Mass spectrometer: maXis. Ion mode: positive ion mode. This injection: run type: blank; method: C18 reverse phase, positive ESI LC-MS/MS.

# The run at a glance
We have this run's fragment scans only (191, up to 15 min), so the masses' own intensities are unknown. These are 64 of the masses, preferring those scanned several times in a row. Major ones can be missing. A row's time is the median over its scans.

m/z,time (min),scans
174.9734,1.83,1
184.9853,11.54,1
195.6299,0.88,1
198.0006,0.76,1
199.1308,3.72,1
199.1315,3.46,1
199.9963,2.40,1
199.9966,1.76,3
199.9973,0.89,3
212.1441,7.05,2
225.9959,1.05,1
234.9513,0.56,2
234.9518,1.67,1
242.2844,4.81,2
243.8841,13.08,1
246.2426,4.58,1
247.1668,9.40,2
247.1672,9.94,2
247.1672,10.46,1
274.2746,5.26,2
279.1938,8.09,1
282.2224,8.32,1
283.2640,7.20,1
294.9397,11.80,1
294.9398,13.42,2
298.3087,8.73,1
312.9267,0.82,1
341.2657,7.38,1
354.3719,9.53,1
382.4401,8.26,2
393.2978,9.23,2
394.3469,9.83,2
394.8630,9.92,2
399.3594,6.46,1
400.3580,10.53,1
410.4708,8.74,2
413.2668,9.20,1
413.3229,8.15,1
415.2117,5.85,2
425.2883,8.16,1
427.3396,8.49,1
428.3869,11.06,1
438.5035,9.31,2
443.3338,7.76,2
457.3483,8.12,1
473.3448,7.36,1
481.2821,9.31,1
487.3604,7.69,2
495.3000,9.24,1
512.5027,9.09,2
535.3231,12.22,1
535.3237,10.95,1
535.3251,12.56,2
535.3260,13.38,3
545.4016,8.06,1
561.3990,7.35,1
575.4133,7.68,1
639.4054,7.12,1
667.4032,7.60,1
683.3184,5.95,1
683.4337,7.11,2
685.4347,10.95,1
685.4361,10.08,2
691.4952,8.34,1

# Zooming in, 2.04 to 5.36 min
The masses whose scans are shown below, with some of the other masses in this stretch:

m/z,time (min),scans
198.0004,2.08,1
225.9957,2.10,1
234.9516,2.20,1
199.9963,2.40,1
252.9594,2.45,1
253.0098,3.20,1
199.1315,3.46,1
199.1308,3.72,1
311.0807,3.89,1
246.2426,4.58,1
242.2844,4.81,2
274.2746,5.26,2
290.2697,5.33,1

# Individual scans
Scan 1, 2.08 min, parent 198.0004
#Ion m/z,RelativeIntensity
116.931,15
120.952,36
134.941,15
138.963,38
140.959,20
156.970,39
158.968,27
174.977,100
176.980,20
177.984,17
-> Likely inorganic or metal-containing ion. This scan alone may not settle the call.

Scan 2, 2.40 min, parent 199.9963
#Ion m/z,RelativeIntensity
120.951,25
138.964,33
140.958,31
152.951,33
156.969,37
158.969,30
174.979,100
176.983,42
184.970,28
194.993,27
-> Likely inorganic or metal-containing ion. This scan alone may not settle the call.

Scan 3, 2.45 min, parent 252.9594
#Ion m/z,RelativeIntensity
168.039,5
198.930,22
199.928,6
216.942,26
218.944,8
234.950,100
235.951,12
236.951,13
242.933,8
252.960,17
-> Likely inorganic or metal-containing ion.

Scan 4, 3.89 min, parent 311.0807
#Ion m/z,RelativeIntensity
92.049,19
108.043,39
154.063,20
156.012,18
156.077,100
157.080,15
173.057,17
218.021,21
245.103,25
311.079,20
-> [M+H]+ of C12H14N4O4S, probably Sulfadimethoxine, COc1cc(NS(=O)(=O)c2ccc(N)cc2)nc(OC)n1. Likely class: Benzene and substituted derivatives.
Peaks: 92.049: C6H6N+; 108.043: C6H6NO+; 156.012: C6H6NO2S+ (loss of C6H9N3O2); 156.077: C6H10N3O2+ (loss of C6H5NO2S); 245.103: C12H13N4O2+ (loss of H2O2S); 311.079: precursor
Possible structures for C12H14N4O4S [M+H]+ (probability): Sulfadimethoxine, COc1cc(NS(=O)(=O)c2ccc(N)cc2)nc(OC)n1, p=0.75; sulphamoprine, COc1cc(OC)nc(NS(=O)(=O)c2ccc(N)cc2)n1, p=0.09; Sulfadoxine, COc1ncnc(NS(=O)(=O)c2ccc(N)cc2)c1OC, p=0.05; other, p=0.11

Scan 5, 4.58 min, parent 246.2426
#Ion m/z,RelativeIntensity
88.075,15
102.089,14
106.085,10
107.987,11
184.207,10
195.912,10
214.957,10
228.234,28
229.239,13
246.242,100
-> Best ion formula, uncertain: C14H32NO2+.

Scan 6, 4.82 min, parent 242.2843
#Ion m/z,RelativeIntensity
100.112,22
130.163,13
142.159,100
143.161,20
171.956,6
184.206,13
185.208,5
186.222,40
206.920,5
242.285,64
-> Ion formula C16H36N+; adduct and structure open. Likely class: Organonitrogen compounds. This scan alone may not settle the call.
Peaks: 100.112: C6H14N+ (loss of C10H22); 142.159: C9H20N+ (loss of C7H16); 184.206: C12H26N+ (loss of C4H10); 186.222: C12H28N+ (loss of C4H8); 242.285: precursor

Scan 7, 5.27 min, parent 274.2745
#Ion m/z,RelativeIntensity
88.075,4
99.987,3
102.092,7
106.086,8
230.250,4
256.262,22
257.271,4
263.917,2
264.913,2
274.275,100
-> Ion C16H36NO2+, likely [M+H]+ of C16H35NO2; structure open.
Peaks: 88.075: C4H10NO+ (loss of C12H26O); 102.092: C5H12NO+ (loss of C11H24O); 106.086: C4H12NO2+ (loss of C12H24); 230.250: C14H32NO+ (loss of C2H4O); 256.262: C16H34NO+ (loss of H2O); 274.275: precursor
Possible structures (probability): Lauryldiethanolamine, CCCCCCCCCCCCN(CCO)CCO as [M+H]+, p=0.36; Palmitic acid, CCCCCCCCCCCCCCCC(=O)O as [M+NH4]+, p=0.10; other, p=0.54

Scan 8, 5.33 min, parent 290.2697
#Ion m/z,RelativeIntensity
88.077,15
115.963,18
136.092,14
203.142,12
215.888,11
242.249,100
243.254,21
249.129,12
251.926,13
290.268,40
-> Best ion formula, uncertain: C16H36NO3+.

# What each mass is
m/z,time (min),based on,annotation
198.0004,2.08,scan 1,probably an inorganic or metal-containing ion
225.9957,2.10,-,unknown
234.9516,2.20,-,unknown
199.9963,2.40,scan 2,probably an inorganic or metal-containing ion
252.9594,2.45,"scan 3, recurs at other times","probably an inorganic or metal-containing ion (perhaps background, or a peak's tail)"
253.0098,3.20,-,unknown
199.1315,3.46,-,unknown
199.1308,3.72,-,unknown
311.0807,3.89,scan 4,"likely Sulfadimethoxine, C12H14N4O4S [M+H]+, often an added standard"
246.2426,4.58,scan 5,tentatively C14H32NO2+
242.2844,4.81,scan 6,probably C16H36N+
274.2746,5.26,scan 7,probably C16H35NO2 [M+H]+
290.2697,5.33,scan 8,tentatively C16H36NO3+